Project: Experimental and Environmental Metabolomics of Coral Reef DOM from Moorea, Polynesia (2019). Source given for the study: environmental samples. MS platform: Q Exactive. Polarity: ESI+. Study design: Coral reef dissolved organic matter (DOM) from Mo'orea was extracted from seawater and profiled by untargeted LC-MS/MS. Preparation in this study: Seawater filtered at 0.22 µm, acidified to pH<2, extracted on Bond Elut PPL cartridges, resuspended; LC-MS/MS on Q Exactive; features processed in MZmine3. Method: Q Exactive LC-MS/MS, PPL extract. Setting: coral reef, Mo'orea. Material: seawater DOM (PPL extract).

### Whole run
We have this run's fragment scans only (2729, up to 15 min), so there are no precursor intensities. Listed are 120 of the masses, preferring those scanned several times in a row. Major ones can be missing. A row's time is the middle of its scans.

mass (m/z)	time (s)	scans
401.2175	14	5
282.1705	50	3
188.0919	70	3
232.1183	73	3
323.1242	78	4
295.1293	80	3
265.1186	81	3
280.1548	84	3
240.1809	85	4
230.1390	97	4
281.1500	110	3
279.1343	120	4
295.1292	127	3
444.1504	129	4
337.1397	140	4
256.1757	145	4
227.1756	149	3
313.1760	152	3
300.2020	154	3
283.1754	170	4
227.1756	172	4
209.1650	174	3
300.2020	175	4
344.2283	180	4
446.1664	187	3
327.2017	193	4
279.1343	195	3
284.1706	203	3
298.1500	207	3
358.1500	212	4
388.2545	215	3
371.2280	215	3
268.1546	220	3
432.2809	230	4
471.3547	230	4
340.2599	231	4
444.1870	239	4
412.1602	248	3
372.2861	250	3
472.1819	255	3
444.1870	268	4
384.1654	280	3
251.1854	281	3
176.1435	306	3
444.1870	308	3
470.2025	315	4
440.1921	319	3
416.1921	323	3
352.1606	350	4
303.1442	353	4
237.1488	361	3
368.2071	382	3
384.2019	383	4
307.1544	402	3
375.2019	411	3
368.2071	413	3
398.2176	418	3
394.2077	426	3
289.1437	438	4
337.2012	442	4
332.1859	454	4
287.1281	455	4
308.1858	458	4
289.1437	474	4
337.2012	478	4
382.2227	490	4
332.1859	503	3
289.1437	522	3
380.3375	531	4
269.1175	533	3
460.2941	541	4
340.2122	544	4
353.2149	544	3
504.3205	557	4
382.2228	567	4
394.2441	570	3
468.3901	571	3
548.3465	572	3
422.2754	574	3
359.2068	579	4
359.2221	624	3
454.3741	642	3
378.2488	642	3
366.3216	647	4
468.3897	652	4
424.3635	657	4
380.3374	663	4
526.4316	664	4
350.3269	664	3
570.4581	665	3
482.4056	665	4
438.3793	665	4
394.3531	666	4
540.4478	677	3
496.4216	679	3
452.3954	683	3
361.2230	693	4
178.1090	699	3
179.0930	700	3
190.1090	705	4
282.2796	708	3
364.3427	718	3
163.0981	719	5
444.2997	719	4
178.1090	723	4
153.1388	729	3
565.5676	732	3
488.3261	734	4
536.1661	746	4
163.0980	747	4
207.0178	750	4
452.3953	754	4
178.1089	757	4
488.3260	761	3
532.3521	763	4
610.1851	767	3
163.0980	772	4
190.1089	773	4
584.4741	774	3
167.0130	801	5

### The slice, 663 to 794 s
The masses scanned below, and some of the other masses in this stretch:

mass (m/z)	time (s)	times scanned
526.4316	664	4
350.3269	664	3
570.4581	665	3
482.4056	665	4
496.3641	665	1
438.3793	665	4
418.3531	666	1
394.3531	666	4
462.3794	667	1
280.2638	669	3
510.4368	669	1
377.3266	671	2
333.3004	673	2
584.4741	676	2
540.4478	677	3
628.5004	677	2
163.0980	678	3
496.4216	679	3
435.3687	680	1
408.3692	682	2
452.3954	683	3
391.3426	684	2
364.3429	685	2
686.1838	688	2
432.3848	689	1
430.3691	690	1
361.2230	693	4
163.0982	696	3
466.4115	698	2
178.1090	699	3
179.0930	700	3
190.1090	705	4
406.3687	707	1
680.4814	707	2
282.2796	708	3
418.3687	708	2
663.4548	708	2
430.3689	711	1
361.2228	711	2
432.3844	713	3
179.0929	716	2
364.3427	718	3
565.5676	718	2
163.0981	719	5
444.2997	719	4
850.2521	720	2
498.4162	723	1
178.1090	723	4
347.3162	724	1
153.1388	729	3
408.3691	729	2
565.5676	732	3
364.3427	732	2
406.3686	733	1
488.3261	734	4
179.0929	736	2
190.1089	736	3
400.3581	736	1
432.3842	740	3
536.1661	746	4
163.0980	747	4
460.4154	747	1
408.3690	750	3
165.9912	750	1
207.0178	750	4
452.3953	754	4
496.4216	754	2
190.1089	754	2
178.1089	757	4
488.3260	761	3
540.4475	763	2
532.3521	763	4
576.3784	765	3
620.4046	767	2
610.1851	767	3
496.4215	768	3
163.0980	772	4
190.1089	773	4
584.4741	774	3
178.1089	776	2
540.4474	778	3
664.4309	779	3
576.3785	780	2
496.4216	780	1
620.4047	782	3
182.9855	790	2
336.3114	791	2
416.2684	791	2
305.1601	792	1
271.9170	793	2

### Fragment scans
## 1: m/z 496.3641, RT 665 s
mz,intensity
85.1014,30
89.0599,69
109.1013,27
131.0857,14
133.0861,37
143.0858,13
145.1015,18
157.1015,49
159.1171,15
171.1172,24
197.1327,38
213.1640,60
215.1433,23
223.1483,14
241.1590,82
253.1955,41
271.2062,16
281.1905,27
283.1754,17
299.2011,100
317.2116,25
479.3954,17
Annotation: Likely formula C28H46O6 ([M+NH4]+, ion C28H50NO6+). This scan alone may not settle the call.
Assigned peaks:
  m/z 271.2062 C19H27O+
  m/z 253.1955 C19H25+
  m/z 241.1590 C17H21O+
  m/z 223.1483 C17H19+
  m/z 215.1433 C15H19O+
  m/z 213.1640 C16H21+
  m/z 197.1327 C15H17+
  m/z 171.1172 C13H15+
  m/z 159.1171 C12H15+
  m/z 157.1015 C12H13+
  m/z 145.1015 C11H13+
  m/z 143.0858 C11H11+
  m/z 131.0857 C10H11+
  m/z 109.1013 C8H13+
  m/z 85.1014 C6H13+

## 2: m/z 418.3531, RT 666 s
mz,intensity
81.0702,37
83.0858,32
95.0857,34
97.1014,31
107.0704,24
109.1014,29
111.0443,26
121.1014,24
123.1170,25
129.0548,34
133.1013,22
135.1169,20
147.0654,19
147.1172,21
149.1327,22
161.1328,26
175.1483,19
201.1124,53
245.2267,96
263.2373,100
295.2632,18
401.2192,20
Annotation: Ion formula probably C23H48NO5+. This ion alone may not settle the call.
Assigned peaks:
  m/z 201.1124 C10H17O4+
  m/z 175.1483 C13H19+
  m/z 161.1328 C12H17+
  m/z 149.1327 C11H17+
  m/z 147.1172 C11H15+
  m/z 147.0654 C6H11O4+
  m/z 135.1169 C10H15+
  m/z 133.1013 C10H13+
  m/z 129.0548 C6H9O3+
  m/z 123.1170 C9H15+
  m/z 121.1014 C9H13+
  m/z 111.0443 C6H7O2+
  m/z 109.1014 C8H13+
  m/z 107.0704 C4H11O3+
  m/z 97.1014 C7H13+
  m/z 95.0857 C7H11+
  m/z 83.0858 C6H11+
  m/z 81.0702 C6H9+

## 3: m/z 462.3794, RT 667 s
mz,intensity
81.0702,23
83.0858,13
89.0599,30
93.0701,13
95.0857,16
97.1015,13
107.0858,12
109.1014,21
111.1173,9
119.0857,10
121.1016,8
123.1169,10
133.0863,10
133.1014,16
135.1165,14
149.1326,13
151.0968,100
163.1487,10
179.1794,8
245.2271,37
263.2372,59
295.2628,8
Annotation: Ion formula probably C25H52NO6+. This scan alone may not settle the call.
Assigned peaks:
  m/z 245.2271 C18H29+
  m/z 179.1794 C13H23+
  m/z 163.1487 C12H19+
  m/z 151.0968 C6H15O4+
  m/z 149.1326 C11H17+
  m/z 135.1165 C10H15+
  m/z 133.1014 C10H13+
  m/z 123.1169 C9H15+
  m/z 121.1016 C9H13+
  m/z 119.0857 C9H11+
  m/z 111.1173 C8H15+
  m/z 109.1014 C8H13+
  m/z 107.0858 C8H11+
  m/z 97.1015 C7H13+
  m/z 95.0857 C7H11+
  m/z 93.0701 C7H9+
  m/z 83.0858 C6H11+
  m/z 81.0702 C6H9+

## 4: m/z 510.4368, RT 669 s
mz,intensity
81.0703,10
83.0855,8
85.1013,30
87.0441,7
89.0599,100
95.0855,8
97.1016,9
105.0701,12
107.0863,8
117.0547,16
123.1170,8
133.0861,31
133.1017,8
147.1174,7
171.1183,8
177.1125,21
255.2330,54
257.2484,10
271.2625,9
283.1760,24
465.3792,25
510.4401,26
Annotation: Likely formula C27H56O7 ([M+NH4]+, ion C27H60NO7+). Likely class: Organooxygen compounds.
Candidates for C27H56O7 [M+NH4]+, with the chance of each:
  CCCCCCCCCCCCCCCOCCOCCOCCOCCOCCOCCO: 0.46
  not listed: 0.54
Assigned peaks:
  m/z 510.4401 C27H60NO7+ (precursor)
  m/z 465.3792 C25H53O7+ (loss of C2H7N)
  m/z 283.1760 C12H27O7+
  m/z 257.2484 C16H33O2+
  m/z 255.2330 C16H31O2+
  m/z 147.1174 C11H15+
  m/z 133.1017 C10H13+
  m/z 123.1170 C9H15+
  m/z 117.0547 C5H9O3+
  m/z 107.0863 C8H11+
  m/z 105.0701 C8H9+
  m/z 97.1016 C7H13+
  m/z 95.0855 C7H11+
  m/z 87.0441 C4H7O2+
  m/z 85.1013 C6H13+
  m/z 83.0855 C6H11+
  m/z 81.0703 C6H9+

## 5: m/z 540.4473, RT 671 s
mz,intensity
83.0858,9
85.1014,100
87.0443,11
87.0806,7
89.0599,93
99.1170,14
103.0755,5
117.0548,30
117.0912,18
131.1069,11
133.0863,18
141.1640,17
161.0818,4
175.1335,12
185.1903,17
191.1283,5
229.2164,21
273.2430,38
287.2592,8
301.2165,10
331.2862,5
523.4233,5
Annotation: Likely formula C28H58O8 ([M+NH4]+, ion C28H62NO8+). Likely class: Organooxygen compounds.
Assigned peaks:
  m/z 287.2592 C17H35O3+
  m/z 273.2430 C16H33O3+
  m/z 229.2164 C14H29O2+
  m/z 191.1283 C9H19O4+
  m/z 185.1903 C12H25O+
  m/z 175.1335 C9H19O3+
  m/z 141.1640 C10H21+
  m/z 131.1069 C7H15O2+
  m/z 117.0912 C6H13O2+
  m/z 117.0548 C5H9O3+
  m/z 103.0755 C5H11O2+
  m/z 99.1170 C7H15+
  m/z 87.0806 C5H11O+
  m/z 87.0443 C4H7O2+
  m/z 85.1014 C6H13+
  m/z 83.0858 C6H11+

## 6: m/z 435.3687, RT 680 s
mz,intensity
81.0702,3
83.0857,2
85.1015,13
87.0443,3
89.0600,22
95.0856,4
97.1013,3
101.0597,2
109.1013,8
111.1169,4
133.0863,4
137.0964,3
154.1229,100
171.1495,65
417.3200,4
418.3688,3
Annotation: Ion formula probably C24H51O6+. Much of the strong signal is not assigned to this ion.

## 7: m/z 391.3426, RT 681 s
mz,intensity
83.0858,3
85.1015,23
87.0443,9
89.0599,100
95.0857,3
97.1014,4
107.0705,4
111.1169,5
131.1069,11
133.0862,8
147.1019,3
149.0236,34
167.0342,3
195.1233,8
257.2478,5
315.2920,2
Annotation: Likely formula C22H46O5 ([M+H]+, ion C22H47O5+). Likely class: Organooxygen compounds.
Candidates for C22H46O5 [M+H]+, with the chance of each:
  CCCCCCCCCCCCOCCOCCOCC(C)OCC(C)O (in silico): 0.13
  CCCCCCCCCCCCOCC(C)OCC(C)OCCOCCO: 0.11
  not listed: 0.76
Assigned peaks:
  m/z 257.2478 C16H33O2+ (loss of C6H14O3)
  m/z 195.1233 C8H19O5+ (loss of C14H28)
  m/z 131.1069 C7H15O2+
  m/z 111.1169 C8H15+
  m/z 97.1014 C7H13+
  m/z 87.0443 C4H7O2+
  m/z 85.1015 C6H13+

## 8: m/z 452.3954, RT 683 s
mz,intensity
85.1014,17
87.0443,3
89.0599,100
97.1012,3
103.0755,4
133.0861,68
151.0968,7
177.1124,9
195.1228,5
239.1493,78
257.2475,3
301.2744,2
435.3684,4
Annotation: Likely CCCCCCCCCCCCCCOCCOCCOCCOCCOCCO or a close isomer (C24H50O6, [M+NH4]+). Likely class: Organooxygen compounds.
Assigned peaks:
  m/z 435.3684 C24H51O6+ (loss of NH3)
  m/z 239.1493 C10H23O6+
  m/z 195.1228 C8H19O5+
  m/z 151.0968 C6H15O4+
  m/z 103.0755 C5H11O2+
  m/z 85.1014 C6H13+

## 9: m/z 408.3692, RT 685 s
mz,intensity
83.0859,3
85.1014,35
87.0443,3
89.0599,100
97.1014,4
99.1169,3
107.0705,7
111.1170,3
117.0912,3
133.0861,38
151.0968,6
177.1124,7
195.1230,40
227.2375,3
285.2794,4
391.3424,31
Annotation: Appears at about the same time as scan 7, and together they fit one molecule, C22H46O5, as [M+H]+ there and [M+NH4]+ here. [M+NH4]+ of C22H46O5; a weak lead is 2-[2-[2-(2-tetradecoxyethoxy)ethoxy]ethoxy]ethanol, CCCCCCCCCCCCCCOCCOCCOCCOCCO or something close to it.
Assigned peaks:
  m/z 391.3424 C22H47O5+ (loss of NH3)
  m/z 195.1230 C8H19O5+
  m/z 151.0968 C6H15O4+
  m/z 107.0705 C4H11O3+
  m/z 85.1014 C6H13+

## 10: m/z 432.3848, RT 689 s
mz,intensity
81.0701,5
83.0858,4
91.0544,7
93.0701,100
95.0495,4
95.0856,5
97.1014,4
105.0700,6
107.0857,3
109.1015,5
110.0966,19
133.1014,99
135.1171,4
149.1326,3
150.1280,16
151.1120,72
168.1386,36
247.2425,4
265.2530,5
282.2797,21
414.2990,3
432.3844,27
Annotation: Likely formula C28H49NO2 ([M+H]+, ion C28H50NO2+).
Assigned peaks:
  m/z 432.3844 C28H50NO2+ (precursor)
  m/z 282.2797 C18H36NO+ (loss of C10H14O)
  m/z 265.2530 C18H33O+ (loss of C10H17NO)
  m/z 247.2425 C18H31+ (loss of C10H19NO2)
  m/z 168.1386 C10H18NO+
  m/z 151.1120 C10H15O+
  m/z 150.1280 C10H16N+
  m/z 133.1014 C10H13+
  m/z 110.0966 C7H12N+
  m/z 109.1015 C8H13+
  m/z 105.0700 C8H9+
  m/z 95.0856 C7H11+
  m/z 93.0701 C7H9+
  m/z 91.0544 C7H7+
  m/z 83.0858 C6H11+
  m/z 81.0701 C6H9+

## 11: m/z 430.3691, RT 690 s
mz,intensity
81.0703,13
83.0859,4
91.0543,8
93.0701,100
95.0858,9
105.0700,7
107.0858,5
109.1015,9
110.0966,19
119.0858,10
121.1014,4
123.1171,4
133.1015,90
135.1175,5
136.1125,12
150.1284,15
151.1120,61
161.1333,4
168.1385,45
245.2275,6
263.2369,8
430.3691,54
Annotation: Composition C28H48NO2+; not identified further.
Assigned peaks:
  m/z 430.3691 C28H48NO2+ (precursor)
  m/z 263.2369 C18H31O+ (loss of C10H17NO)
  m/z 245.2275 C18H29+ (loss of C10H19NO2)
  m/z 168.1385 C10H18NO+
  m/z 161.1333 C12H17+
  m/z 151.1120 C10H15O+
  m/z 150.1284 C10H16N+
  m/z 136.1125 C9H14N+
  m/z 135.1175 C10H15+
  m/z 133.1015 C10H13+
  m/z 121.1014 C9H13+
  m/z 119.0858 C9H11+
  m/z 110.0966 C7H12N+
  m/z 109.1015 C8H13+
  m/z 107.0858 C8H11+
  m/z 105.0700 C8H9+
  m/z 95.0858 C7H11+
  m/z 93.0701 C7H9+
  m/z 91.0543 C7H7+
  m/z 81.0703 C6H9+

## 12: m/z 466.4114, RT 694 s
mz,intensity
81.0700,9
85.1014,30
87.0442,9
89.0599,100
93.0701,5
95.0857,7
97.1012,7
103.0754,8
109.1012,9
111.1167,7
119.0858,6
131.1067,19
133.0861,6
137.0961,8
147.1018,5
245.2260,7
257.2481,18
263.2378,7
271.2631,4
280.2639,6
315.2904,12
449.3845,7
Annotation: Likely formula C25H52O6 ([M+NH4]+, ion C25H56NO6+). Likely class: Organooxygen compounds.
Candidates for C25H52O6 [M+NH4]+, with the chance of each:
  CCCCCCCCCCCCOCCOCCOCC(C)OCC(C)OCC(C)O (in silico): 0.11
  CCCCCCCCCCCCOCC(C)OCC(C)OCC(C)OCCOCCO: 0.06
  not listed: 0.83
Assigned peaks:
  m/z 449.3845 C25H53O6+ (loss of NH3)
  m/z 245.2260 C18H29+
  m/z 147.1018 C7H15O3+
  m/z 137.0961 C9H13O+
  m/z 131.1067 C7H15O2+
  m/z 119.0858 C9H11+
  m/z 111.1167 C8H15+
  m/z 109.1012 C8H13+
  m/z 103.0754 C5H11O2+
  m/z 97.1012 C7H13+
  m/z 95.0857 C7H11+
  m/z 93.0701 C7H9+
  m/z 87.0442 C4H7O2+
  m/z 85.1014 C6H13+
  m/z 81.0700 C6H9+

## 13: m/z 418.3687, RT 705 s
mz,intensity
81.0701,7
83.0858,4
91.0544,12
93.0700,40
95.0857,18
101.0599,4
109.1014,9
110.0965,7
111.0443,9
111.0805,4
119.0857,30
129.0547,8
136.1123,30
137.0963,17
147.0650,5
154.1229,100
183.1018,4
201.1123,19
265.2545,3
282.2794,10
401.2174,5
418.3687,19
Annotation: Ion formula probably C27H48NO2+.
Assigned peaks:
  m/z 418.3687 C27H48NO2+ (precursor)
  m/z 282.2794 C18H36NO+ (loss of C9H12O)
  m/z 154.1229 C9H16NO+
  m/z 137.0963 C9H13O+
  m/z 136.1123 C9H14N+
  m/z 119.0857 C9H11+
  m/z 111.0805 C7H11O+
  m/z 111.0443 C6H7O2+
  m/z 110.0965 C7H12N+
  m/z 109.1014 C8H13+
  m/z 95.0857 C7H11+
  m/z 93.0700 C7H9+
  m/z 91.0544 C7H7+
  m/z 81.0701 C6H9+

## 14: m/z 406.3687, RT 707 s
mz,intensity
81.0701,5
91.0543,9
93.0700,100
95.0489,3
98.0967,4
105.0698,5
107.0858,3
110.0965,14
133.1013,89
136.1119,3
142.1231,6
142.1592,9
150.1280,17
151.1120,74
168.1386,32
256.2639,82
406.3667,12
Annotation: Composition C26H48NO2+; not identified further.
Assigned peaks:
  m/z 406.3667 C26H48NO2+ (precursor)
  m/z 256.2639 C16H34NO+ (loss of C10H14O)
  m/z 168.1386 C10H18NO+
  m/z 151.1120 C10H15O+
  m/z 150.1280 C10H16N+
  m/z 142.1592 C9H20N+
  m/z 142.1231 C8H16NO+
  m/z 133.1013 C10H13+
  m/z 110.0965 C7H12N+
  m/z 105.0698 C8H9+
  m/z 93.0700 C7H9+
  m/z 91.0543 C7H7+
  m/z 81.0701 C6H9+

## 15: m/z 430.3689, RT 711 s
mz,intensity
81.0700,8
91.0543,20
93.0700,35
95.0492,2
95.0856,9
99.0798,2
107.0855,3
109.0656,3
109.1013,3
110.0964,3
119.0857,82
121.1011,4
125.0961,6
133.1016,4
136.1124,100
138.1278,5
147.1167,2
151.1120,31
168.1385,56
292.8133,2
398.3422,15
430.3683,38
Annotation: Composition C28H48NO2+; not identified further.
Assigned peaks:
  m/z 430.3683 C28H48NO2+ (precursor)
  m/z 398.3422 C27H44NO+ (loss of CH4O)
  m/z 168.1385 C10H18NO+
  m/z 151.1120 C10H15O+
  m/z 138.1278 C9H16N+
  m/z 136.1124 C9H14N+
  m/z 125.0961 C8H13O+
  m/z 121.1011 C9H13+
  m/z 119.0857 C9H11+
  m/z 95.0856 C7H11+
  m/z 93.0700 C7H9+
  m/z 91.0543 C7H7+
  m/z 81.0700 C6H9+

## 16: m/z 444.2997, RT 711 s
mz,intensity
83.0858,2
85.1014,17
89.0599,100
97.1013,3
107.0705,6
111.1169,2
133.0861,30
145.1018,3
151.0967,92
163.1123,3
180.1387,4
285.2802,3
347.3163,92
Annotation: Likely 2-[2-(2-tetradecoxyethoxy)ethoxy]ethyl hydrogen sulfate, CCCCCCCCCCCCCCOCCOCCOCCOS(=O)(=O)O or a close isomer (C20H42O7S, [M+NH4]+). Likely class: Organic sulfuric acids and derivatives.
Assigned peaks:
  m/z 347.3163 C20H43O4+ (loss of H3NO3S)
  m/z 180.1387 C11H18NO+
  m/z 151.0967 C6H15O4+
  m/z 133.0861 C6H13O3+
  m/z 107.0705 C4H11O3+
  m/z 89.0599 C4H9O2+
  m/z 85.1014 C6H13+

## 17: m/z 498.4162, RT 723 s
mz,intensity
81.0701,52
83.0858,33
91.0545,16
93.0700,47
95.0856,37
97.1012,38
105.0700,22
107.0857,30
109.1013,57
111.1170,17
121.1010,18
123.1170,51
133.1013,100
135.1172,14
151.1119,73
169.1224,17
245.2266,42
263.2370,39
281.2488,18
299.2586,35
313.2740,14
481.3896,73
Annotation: Likely formula C29H52O5 ([M+NH4]+, ion C29H56NO5+).
Assigned peaks:
  m/z 481.3896 C29H53O5+ (loss of NH3)
  m/z 313.2740 C19H37O3+ (loss of C10H19NO2)
  m/z 299.2586 C18H35O3+ (loss of C11H21NO2)
  m/z 281.2488 C18H33O2+
  m/z 263.2370 C18H31O+
  m/z 245.2266 C18H29+
  m/z 169.1224 C10H17O2+
  m/z 151.1119 C10H15O+
  m/z 135.1172 C10H15+
  m/z 133.1013 C10H13+
  m/z 123.1170 C9H15+
  m/z 121.1010 C9H13+
  m/z 111.1170 C8H15+
  m/z 109.1013 C8H13+
  m/z 107.0857 C8H11+
  m/z 105.0700 C8H9+
  m/z 97.1012 C7H13+
  m/z 95.0856 C7H11+
  m/z 93.0700 C7H9+
  m/z 91.0545 C7H7+
  m/z 83.0858 C6H11+
  m/z 81.0701 C6H9+

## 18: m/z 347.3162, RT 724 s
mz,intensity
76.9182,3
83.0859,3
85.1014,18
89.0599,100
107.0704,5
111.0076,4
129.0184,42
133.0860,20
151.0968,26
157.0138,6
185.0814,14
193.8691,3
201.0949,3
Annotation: Composition C20H43O4+; not identified further. Likely class: Organooxygen compounds.
Assigned peaks:
  m/z 151.0968 C6H15O4+ (loss of C14H28)
  m/z 107.0704 C4H11O3+
  m/z 85.1014 C6H13+

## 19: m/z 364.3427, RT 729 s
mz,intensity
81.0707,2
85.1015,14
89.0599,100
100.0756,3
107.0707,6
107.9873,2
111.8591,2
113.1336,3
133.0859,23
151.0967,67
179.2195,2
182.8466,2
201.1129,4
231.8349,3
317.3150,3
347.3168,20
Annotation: [M+NH4]+ of C20H42O4; a weak lead is 2-[2-(2-tetradecoxyethoxy)ethoxy]ethanol, CCCCCCCCCCCCCCOCCOCCOCCO or something close to it. Likely class: Organooxygen compounds.
Assigned peaks:
  m/z 347.3168 C20H43O4+ (loss of NH3)
  m/z 151.0967 C6H15O4+
  m/z 107.0707 C4H11O3+
  m/z 85.1015 C6H13+

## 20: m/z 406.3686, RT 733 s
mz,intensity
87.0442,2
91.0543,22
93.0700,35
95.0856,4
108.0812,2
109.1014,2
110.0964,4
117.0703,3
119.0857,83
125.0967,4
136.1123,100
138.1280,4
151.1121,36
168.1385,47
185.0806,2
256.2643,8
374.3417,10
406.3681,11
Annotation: Composition C26H48NO2+; not identified further.
Assigned peaks:
  m/z 406.3681 C26H48NO2+ (precursor)
  m/z 374.3417 C25H44NO+ (loss of CH4O)
  m/z 256.2643 C16H34NO+ (loss of C10H14O)
  m/z 168.1385 C10H18NO+
  m/z 151.1121 C10H15O+
  m/z 138.1280 C9H16N+
  m/z 136.1123 C9H14N+
  m/z 119.0857 C9H11+
  m/z 110.0964 C7H12N+
  m/z 95.0856 C7H11+
  m/z 93.0700 C7H9+
  m/z 91.0543 C7H7+

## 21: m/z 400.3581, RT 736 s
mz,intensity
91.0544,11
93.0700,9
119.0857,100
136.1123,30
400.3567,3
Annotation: Composition C27H46NO+; not identified further.
Assigned peaks:
  m/z 400.3567 C27H46NO+ (precursor)
  m/z 136.1123 C9H14N+
  m/z 119.0857 C9H11+
  m/z 93.0700 C7H9+
  m/z 91.0544 C7H7+

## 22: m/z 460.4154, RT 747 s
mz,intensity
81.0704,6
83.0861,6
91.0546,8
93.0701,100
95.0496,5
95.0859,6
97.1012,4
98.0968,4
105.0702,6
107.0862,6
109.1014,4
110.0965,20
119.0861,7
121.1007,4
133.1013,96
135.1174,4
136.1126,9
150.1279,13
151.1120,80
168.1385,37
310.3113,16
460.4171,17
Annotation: Composition C30H54NO2+; not identified further.
Assigned peaks:
  m/z 460.4171 C30H54NO2+ (precursor)
  m/z 310.3113 C20H40NO+ (loss of C10H14O)
  m/z 168.1385 C10H18NO+
  m/z 151.1120 C10H15O+
  m/z 150.1279 C10H16N+
  m/z 136.1126 C9H14N+
  m/z 135.1174 C10H15+
  m/z 133.1013 C10H13+
  m/z 119.0861 C9H11+
  m/z 110.0965 C7H12N+
  m/z 109.1014 C8H13+
  m/z 107.0862 C8H11+
  m/z 105.0702 C8H9+
  m/z 97.1012 C7H13+
  m/z 95.0859 C7H11+
  m/z 95.0496 C6H7O+
  m/z 93.0701 C7H9+
  m/z 91.0546 C7H7+
  m/z 83.0861 C6H11+
  m/z 81.0704 C6H9+

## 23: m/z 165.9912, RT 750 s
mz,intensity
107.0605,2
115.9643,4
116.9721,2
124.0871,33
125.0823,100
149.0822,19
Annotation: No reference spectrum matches. Formula: undetermined.

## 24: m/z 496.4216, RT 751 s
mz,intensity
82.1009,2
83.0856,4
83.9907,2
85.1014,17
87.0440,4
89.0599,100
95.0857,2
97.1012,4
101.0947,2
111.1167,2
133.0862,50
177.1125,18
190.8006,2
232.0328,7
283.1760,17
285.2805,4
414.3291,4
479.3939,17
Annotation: [M+NH4]+ of C26H54O7; a weak lead is 3,6,9,12,15,18-Hexaoxadotriacontan-1-ol, CCCCCCCCCCCCCCOCCOCCOCCOCCOCCOCCO or something close to it. Likely class: Organooxygen compounds.
Candidates for C26H54O7 [M+NH4]+, with the chance of each:
  3,6,9,12,15,18-Hexaoxadotriacontan-1-ol, CCCCCCCCCCCCCCOCCOCCOCCOCCOCCOCCO: 0.35
  not listed: 0.65
Assigned peaks:
  m/z 479.3939 C26H55O7+ (loss of NH3)
  m/z 283.1760 C12H27O7+
  m/z 97.1012 C7H13+
  m/z 87.0440 C4H7O2+
  m/z 85.1014 C6H13+

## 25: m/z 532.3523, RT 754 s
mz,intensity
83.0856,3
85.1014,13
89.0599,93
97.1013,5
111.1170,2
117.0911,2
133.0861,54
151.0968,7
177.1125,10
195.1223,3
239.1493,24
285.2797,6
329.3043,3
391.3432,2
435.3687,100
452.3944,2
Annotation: [M+NH4]+ of C24H50O9S; a weak lead is CCCCCCCCCCCCCCOCCOCCOCCOCCOCCOS(=O)(=O)O or something close to it.
Assigned peaks:
  m/z 435.3687 C24H51O6+ (loss of H3NO3S)
  m/z 285.2797 C18H37O2+
  m/z 239.1493 C10H23O6+
  m/z 177.1125 C8H17O4+
  m/z 151.0968 C6H15O4+
  m/z 133.0861 C6H13O3+
  m/z 97.1013 C7H13+
  m/z 89.0599 C4H9O2+
  m/z 85.1014 C6H13+

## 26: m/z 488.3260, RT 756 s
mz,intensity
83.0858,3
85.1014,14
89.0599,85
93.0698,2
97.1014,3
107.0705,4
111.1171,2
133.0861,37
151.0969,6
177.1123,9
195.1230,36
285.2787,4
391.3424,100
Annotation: Likely CCCCCCCCCCCCCCOCCOCCOCCOCCOS(=O)(=O)O or a close isomer (C22H46O8S, [M+NH4]+). Likely class: Organic sulfuric acids and derivatives.
Assigned peaks:
  m/z 391.3424 C22H47O5+ (loss of H3NO3S)
  m/z 285.2787 C18H37O2+
  m/z 195.1230 C8H19O5+
  m/z 177.1123 C8H17O4+
  m/z 151.0969 C6H15O4+
  m/z 133.0861 C6H13O3+
  m/z 107.0705 C4H11O3+
  m/z 89.0599 C4H9O2+
  m/z 85.1014 C6H13+

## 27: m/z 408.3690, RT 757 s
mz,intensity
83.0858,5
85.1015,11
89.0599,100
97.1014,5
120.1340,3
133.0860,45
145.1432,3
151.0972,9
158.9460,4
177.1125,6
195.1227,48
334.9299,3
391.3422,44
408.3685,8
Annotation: [M+NH4]+ of C22H46O5; a weak lead is 2-[2-[2-(2-tetradecoxyethoxy)ethoxy]ethoxy]ethanol, CCCCCCCCCCCCCCOCCOCCOCCOCCO or something close to it. Likely class: Organooxygen compounds.
Assigned peaks:
  m/z 408.3685 C22H50NO5+ (precursor)
  m/z 391.3422 C22H47O5+ (loss of NH3)
  m/z 195.1227 C8H19O5+
  m/z 151.0972 C6H15O4+
  m/z 97.1014 C7H13+
  m/z 85.1015 C6H13+
  m/z 83.0858 C6H11+

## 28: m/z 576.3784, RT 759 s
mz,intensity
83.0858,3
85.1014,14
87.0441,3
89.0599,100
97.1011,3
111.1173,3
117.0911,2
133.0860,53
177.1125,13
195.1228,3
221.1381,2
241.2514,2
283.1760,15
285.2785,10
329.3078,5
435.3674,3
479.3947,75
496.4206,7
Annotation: Likely formula C26H54O10S ([M+NH4]+, ion C26H58NO10S+). Likely class: Organic sulfuric acids and derivatives.
Assigned peaks:
  m/z 479.3947 C26H55O7+ (loss of H3NO3S)
  m/z 285.2785 C18H37O2+
  m/z 283.1760 C12H27O7+
  m/z 177.1125 C8H17O4+
  m/z 133.0860 C6H13O3+
  m/z 89.0599 C4H9O2+
  m/z 85.1014 C6H13+

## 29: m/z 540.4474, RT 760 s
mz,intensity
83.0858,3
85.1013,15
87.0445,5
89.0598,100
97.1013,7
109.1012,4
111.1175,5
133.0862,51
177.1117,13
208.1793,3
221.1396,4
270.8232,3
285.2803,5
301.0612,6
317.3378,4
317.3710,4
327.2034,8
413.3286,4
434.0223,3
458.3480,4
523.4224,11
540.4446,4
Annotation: [M+NH4]+ of C28H58O8; a weak lead is CCCCCCCCCCCCCCOCCOCCOCCOCCOCCOCCOCCO or something close to it. Likely class: Organooxygen compounds.
Candidates for C28H58O8 [M+NH4]+, with the chance of each:
  CCCCCCCCCCCCCCOCCOCCOCCOCCOCCOCCOCCO: 0.32
  not listed: 0.68
Assigned peaks:
  m/z 540.4446 C28H62NO8+ (precursor)
  m/z 523.4224 C28H59O8+ (loss of NH3)
  m/z 111.1175 C8H15+
  m/z 97.1013 C7H13+
  m/z 87.0445 C4H7O2+
  m/z 85.1013 C6H13+

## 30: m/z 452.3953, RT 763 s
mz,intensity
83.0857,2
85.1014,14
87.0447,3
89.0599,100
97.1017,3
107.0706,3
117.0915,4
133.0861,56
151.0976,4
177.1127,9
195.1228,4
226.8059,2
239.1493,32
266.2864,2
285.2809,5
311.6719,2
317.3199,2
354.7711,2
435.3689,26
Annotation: Likely CCCCCCCCCCCCCCOCCOCCOCCOCCOCCO or a close isomer (C24H50O6, [M+NH4]+). Likely class: Organooxygen compounds.
Assigned peaks:
  m/z 435.3689 C24H51O6+ (loss of NH3)
  m/z 239.1493 C10H23O6+
  m/z 85.1014 C6H13+

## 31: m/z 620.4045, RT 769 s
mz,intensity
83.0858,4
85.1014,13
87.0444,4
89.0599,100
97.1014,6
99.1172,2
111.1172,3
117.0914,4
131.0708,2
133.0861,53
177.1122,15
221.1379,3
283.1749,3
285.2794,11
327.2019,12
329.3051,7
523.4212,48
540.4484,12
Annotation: [M+NH4]+ of C28H58O11S; a weak lead is CCCCCCCCCCCCCCOCCOCCOCCOCCOCCOCCOCCOS(=O)(=O)O or something close to it. Likely class: Organic sulfuric acids and derivatives.
Candidates for C28H58O11S [M+NH4]+, with the chance of each:
  CCCCCCCCCCCCCCOCCOCCOCCOCCOCCOCCOCCOS(=O)(=O)O: 0.42
  not listed: 0.58
Assigned peaks:
  m/z 523.4212 C28H59O8+ (loss of H3NO3S)
  m/z 329.3051 C20H41O3+
  m/z 327.2019 C14H31O8+
  m/z 285.2794 C18H37O2+
  m/z 177.1122 C8H17O4+
  m/z 133.0861 C6H13O3+
  m/z 97.1014 C7H13+
  m/z 89.0599 C4H9O2+
  m/z 85.1014 C6H13+
  m/z 83.0858 C6H11+

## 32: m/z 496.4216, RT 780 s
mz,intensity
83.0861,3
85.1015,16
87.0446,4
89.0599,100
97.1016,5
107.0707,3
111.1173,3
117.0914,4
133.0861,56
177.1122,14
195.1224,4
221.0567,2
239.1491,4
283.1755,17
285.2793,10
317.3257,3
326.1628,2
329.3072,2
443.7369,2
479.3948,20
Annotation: [M+NH4]+ of C26H54O7; a weak lead is 3,6,9,12,15,18-Hexaoxadotriacontan-1-ol, CCCCCCCCCCCCCCOCCOCCOCCOCCOCCOCCO or something close to it. Likely class: Organooxygen compounds.
Candidates for C26H54O7 [M+NH4]+, with the chance of each:
  3,6,9,12,15,18-Hexaoxadotriacontan-1-ol, CCCCCCCCCCCCCCOCCOCCOCCOCCOCCOCCO: 0.36
  not listed: 0.64
Assigned peaks:
  m/z 479.3948 C26H55O7+ (loss of NH3)
  m/z 283.1755 C12H27O7+
  m/z 195.1224 C8H19O5+
  m/z 117.0914 C6H13O2+
  m/z 97.1016 C7H13+
  m/z 85.1015 C6H13+

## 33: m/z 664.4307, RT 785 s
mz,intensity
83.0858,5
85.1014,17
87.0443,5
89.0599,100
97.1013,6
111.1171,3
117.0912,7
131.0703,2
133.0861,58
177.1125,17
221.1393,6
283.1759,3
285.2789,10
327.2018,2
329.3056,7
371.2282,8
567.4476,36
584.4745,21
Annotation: [M+NH4]+ of C30H62O12S; a weak lead is CCCCCCCCCCCCCCOCCOCCOCCOCCOCCOCCOCCOCCOS(=O)(=O)O or something close to it.
Candidates for C30H62O12S [M+NH4]+, with the chance of each:
  CCCCCCCCCCCCCCOCCOCCOCCOCCOCCOCCOCCOCCOS(=O)(=O)O: 0.40
  not listed: 0.60
Assigned peaks:
  m/z 567.4476 C30H63O9+ (loss of H3NO3S)
  m/z 371.2282 C16H35O9+
  m/z 329.3056 C20H41O3+
  m/z 285.2789 C18H37O2+
  m/z 221.1393 C10H21O5+
  m/z 177.1125 C8H17O4+
  m/z 133.0861 C6H13O3+
  m/z 117.0912 C6H13O2+
  m/z 97.1013 C7H13+
  m/z 89.0599 C4H9O2+
  m/z 87.0443 C4H7O2+
  m/z 85.1014 C6H13+
  m/z 83.0858 C6H11+

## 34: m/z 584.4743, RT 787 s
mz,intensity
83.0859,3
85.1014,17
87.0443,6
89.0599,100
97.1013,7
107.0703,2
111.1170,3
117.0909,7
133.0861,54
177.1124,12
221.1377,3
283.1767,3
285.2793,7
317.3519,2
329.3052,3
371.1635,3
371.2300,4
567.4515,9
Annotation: Level 3: related to the [M+NH4]+ ion of Polidocanol, CCCCCCCCCCCCOCCOCCOCCOCCOCCOCCOCCOCCOCCO, with -O (-15.9949 Da). Ion C30H66NO9+, neutral C30H62O9. The formula is firmer than the structure.
Assigned peaks:
  m/z 285.2793 C18H37O2+
  m/z 221.1377 C10H21O5+
  m/z 177.1124 C8H17O4+
  m/z 133.0861 C6H13O3+
  m/z 117.0909 C6H13O2+
  m/z 111.1170 C8H15+
  m/z 107.0703 C4H11O3+
  m/z 97.1013 C7H13+
  m/z 89.0599 C4H9O2+
  m/z 87.0443 C4H7O2+
  m/z 85.1014 C6H13+
  m/z 83.0859 C6H11+

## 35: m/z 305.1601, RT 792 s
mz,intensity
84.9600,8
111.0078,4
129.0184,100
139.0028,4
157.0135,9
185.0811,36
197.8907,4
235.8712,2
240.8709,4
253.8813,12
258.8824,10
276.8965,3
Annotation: [M+H]+ of C14H24O7; a weak lead is 5-butoxy-3-butoxycarbonyl-3-hydroxy-5-oxopentanoic acid, CCCCOC(=O)CC(O)(CC(=O)O)C(=O)OCCCC or something close to it. Likely class: Carboxylic acids and derivatives.
Candidates for C14H24O7 [M+H]+, with the chance of each:
  5-butoxy-3-butoxycarbonyl-3-hydroxy-5-oxopentanoic acid, CCCCOC(=O)CC(O)(CC(=O)O)C(=O)OCCCC: 0.19
  1,3-Dibutyl citrate, CCCCOC(=O)CC(O)(CC(=O)OCCCC)C(=O)O: 0.19
  CCCCOC(=O)CC(O)(CC(=O)OCC)C(=O)OCC: 0.03
  not listed: 0.59
Assigned peaks:
  m/z 185.0811 C9H13O4+ (loss of C5H12O3)
  m/z 157.0135 C6H5O5+
  m/z 129.0184 C5H5O4+ (loss of C9H20O3)

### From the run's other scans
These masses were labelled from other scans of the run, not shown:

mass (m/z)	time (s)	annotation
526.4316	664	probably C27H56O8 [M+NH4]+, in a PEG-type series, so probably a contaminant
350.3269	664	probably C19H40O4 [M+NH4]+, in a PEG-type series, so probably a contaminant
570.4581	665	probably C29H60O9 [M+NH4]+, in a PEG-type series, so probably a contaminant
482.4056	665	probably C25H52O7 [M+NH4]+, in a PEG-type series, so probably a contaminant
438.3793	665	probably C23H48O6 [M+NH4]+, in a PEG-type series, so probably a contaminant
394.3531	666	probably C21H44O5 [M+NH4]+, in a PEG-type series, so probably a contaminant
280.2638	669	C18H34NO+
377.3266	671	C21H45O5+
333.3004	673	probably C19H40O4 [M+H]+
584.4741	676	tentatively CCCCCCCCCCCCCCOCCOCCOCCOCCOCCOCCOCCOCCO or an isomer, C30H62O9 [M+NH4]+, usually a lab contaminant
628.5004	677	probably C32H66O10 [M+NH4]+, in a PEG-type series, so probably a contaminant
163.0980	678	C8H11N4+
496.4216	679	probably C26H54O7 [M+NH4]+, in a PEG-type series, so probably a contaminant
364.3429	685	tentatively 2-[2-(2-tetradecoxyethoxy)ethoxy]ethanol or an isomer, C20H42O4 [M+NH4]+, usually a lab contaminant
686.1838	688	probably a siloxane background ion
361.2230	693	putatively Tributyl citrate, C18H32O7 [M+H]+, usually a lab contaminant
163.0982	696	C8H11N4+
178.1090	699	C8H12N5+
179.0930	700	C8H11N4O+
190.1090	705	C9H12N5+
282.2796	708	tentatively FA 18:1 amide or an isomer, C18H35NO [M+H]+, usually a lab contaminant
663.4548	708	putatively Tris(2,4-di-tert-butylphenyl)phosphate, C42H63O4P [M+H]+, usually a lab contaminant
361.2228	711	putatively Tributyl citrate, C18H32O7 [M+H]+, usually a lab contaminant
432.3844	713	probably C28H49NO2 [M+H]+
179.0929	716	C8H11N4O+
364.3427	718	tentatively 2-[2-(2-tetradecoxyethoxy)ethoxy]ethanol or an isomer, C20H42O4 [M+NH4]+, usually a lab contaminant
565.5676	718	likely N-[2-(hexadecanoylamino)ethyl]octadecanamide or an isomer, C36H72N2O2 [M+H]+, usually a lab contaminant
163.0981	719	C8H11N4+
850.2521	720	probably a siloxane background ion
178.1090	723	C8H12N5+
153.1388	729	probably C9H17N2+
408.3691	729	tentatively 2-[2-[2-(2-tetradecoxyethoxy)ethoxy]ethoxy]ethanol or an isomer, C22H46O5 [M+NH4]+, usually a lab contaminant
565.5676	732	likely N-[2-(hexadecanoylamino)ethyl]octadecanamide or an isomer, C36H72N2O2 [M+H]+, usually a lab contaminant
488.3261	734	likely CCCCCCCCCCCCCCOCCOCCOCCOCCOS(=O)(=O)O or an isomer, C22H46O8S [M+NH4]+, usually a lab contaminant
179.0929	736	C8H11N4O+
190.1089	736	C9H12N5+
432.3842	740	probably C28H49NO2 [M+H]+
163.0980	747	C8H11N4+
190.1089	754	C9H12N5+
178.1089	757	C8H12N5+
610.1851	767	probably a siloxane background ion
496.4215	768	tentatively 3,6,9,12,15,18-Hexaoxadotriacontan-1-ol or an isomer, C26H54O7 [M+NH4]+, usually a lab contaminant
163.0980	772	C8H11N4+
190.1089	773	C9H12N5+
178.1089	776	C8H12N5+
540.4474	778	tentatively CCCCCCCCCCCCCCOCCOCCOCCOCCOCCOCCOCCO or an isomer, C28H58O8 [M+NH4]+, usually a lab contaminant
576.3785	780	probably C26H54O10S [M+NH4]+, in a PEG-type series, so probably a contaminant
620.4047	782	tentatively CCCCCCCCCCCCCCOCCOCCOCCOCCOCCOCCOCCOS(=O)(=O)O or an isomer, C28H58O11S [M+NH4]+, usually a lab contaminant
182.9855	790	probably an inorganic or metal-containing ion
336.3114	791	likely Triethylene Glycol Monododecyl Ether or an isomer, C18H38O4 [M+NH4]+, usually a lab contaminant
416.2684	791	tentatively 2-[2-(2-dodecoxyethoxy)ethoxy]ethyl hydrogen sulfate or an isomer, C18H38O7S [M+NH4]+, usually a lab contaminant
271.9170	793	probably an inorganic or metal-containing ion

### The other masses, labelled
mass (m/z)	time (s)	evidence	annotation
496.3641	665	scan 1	probably C28H46O6 [M+NH4]+
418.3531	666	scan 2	tentatively C23H48NO5+
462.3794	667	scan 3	tentatively C25H52NO6+
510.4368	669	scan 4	probably C27H56O7 [M+NH4]+, in a PEG-type series, so probably a contaminant
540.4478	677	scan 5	probably C28H58O8 [M+NH4]+, in a PEG-type series, so probably a contaminant
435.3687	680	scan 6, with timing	probably [M+H]+ of the molecule that gives 452.3954 (likely CCCCCCCCCCCCCCOCCOCCOCCOCCOCCO or an isomer), usually a lab contaminant
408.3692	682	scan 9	tentatively 2-[2-[2-(2-tetradecoxyethoxy)ethoxy]ethoxy]ethanol or an isomer, C22H46O5 [M+NH4]+, usually a lab contaminant
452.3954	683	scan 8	likely CCCCCCCCCCCCCCOCCOCCOCCOCCOCCO or an isomer, C24H50O6 [M+NH4]+, usually a lab contaminant
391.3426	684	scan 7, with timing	probably [M+H]+ of the molecule that gives 408.3692 (C22H46O5), usually a lab contaminant
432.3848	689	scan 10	probably C28H49NO2 [M+H]+
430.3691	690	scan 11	C28H48NO2+
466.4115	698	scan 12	probably C25H52O6 [M+NH4]+, in a PEG-type series, so probably a contaminant
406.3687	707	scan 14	C26H48NO2+
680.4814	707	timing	probably [M+NH4]+ of the molecule that gives 663.4548 (putatively Tris(2,4-di-tert-butylphenyl)phosphate), usually a lab contaminant
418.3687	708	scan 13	tentatively C27H48NO2+
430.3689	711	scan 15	C28H48NO2+
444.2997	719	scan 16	likely 2-[2-(2-tetradecoxyethoxy)ethoxy]ethyl hydrogen sulfate or an isomer, C20H42O7S [M+NH4]+, usually a lab contaminant
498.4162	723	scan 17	probably C29H52O5 [M+NH4]+
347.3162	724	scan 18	C20H43O4+
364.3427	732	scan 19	tentatively 2-[2-(2-tetradecoxyethoxy)ethoxy]ethanol or an isomer, C20H42O4 [M+NH4]+, usually a lab contaminant
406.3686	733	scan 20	C26H48NO2+
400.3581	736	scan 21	C27H46NO+
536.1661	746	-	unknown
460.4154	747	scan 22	C30H54NO2+
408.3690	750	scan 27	tentatively 2-[2-[2-(2-tetradecoxyethoxy)ethoxy]ethoxy]ethanol or an isomer, C22H46O5 [M+NH4]+, usually a lab contaminant
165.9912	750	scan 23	unknown
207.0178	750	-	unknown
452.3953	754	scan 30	likely CCCCCCCCCCCCCCOCCOCCOCCOCCOCCO or an isomer, C24H50O6 [M+NH4]+, usually a lab contaminant
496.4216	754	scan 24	tentatively 3,6,9,12,15,18-Hexaoxadotriacontan-1-ol or an isomer, C26H54O7 [M+NH4]+, usually a lab contaminant
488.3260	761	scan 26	likely CCCCCCCCCCCCCCOCCOCCOCCOCCOS(=O)(=O)O or an isomer, C22H46O8S [M+NH4]+, usually a lab contaminant
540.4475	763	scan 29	tentatively CCCCCCCCCCCCCCOCCOCCOCCOCCOCCOCCOCCO or an isomer, C28H58O8 [M+NH4]+, usually a lab contaminant
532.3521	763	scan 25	tentatively CCCCCCCCCCCCCCOCCOCCOCCOCCOCCOS(=O)(=O)O or an isomer, C24H50O9S [M+NH4]+, usually a lab contaminant
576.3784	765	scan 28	probably C26H54O10S [M+NH4]+, in a PEG-type series, so probably a contaminant
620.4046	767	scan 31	tentatively CCCCCCCCCCCCCCOCCOCCOCCOCCOCCOCCOCCOS(=O)(=O)O or an isomer, C28H58O11S [M+NH4]+, usually a lab contaminant
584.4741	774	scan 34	probably C30H62O9 [M+NH4]+, in a PEG-type series, so probably a contaminant
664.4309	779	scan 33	tentatively CCCCCCCCCCCCCCOCCOCCOCCOCCOCCOCCOCCOCCOS(=O)(=O)O or an isomer, C30H62O12S [M+NH4]+, usually a lab contaminant
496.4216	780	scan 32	tentatively 3,6,9,12,15,18-Hexaoxadotriacontan-1-ol or an isomer, C26H54O7 [M+NH4]+, usually a lab contaminant
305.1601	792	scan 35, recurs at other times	tentatively 5-butoxy-3-butoxycarbonyl-3-hydroxy-5-oxopentanoic acid or an isomer, C14H24O7 [M+H]+ (perhaps background, or a peak's tail)

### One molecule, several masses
- At 682 s, 2 masses probably come from one molecule, tentatively 2-[2-[2-(2-tetradecoxyethoxy)ethoxy]ethoxy]ethanol or an isomer (C22H46O5), usually a lab contaminant: 408.3692 [M+NH4]+ and 391.3426 [M+H]+.
- At 683 s, 2 masses probably come from one molecule, likely CCCCCCCCCCCCCCOCCOCCOCCOCCOCCO or an isomer (C24H50O6), usually a lab contaminant: 452.3954 [M+NH4]+ and 435.3687 [M+H]+.
- At 708 s, 2 masses probably come from one molecule, putatively Tris(2,4-di-tert-butylphenyl)phosphate (C42H63O4P), usually a lab contaminant: 663.4548 [M+H]+ and 680.4814 [M+NH4]+.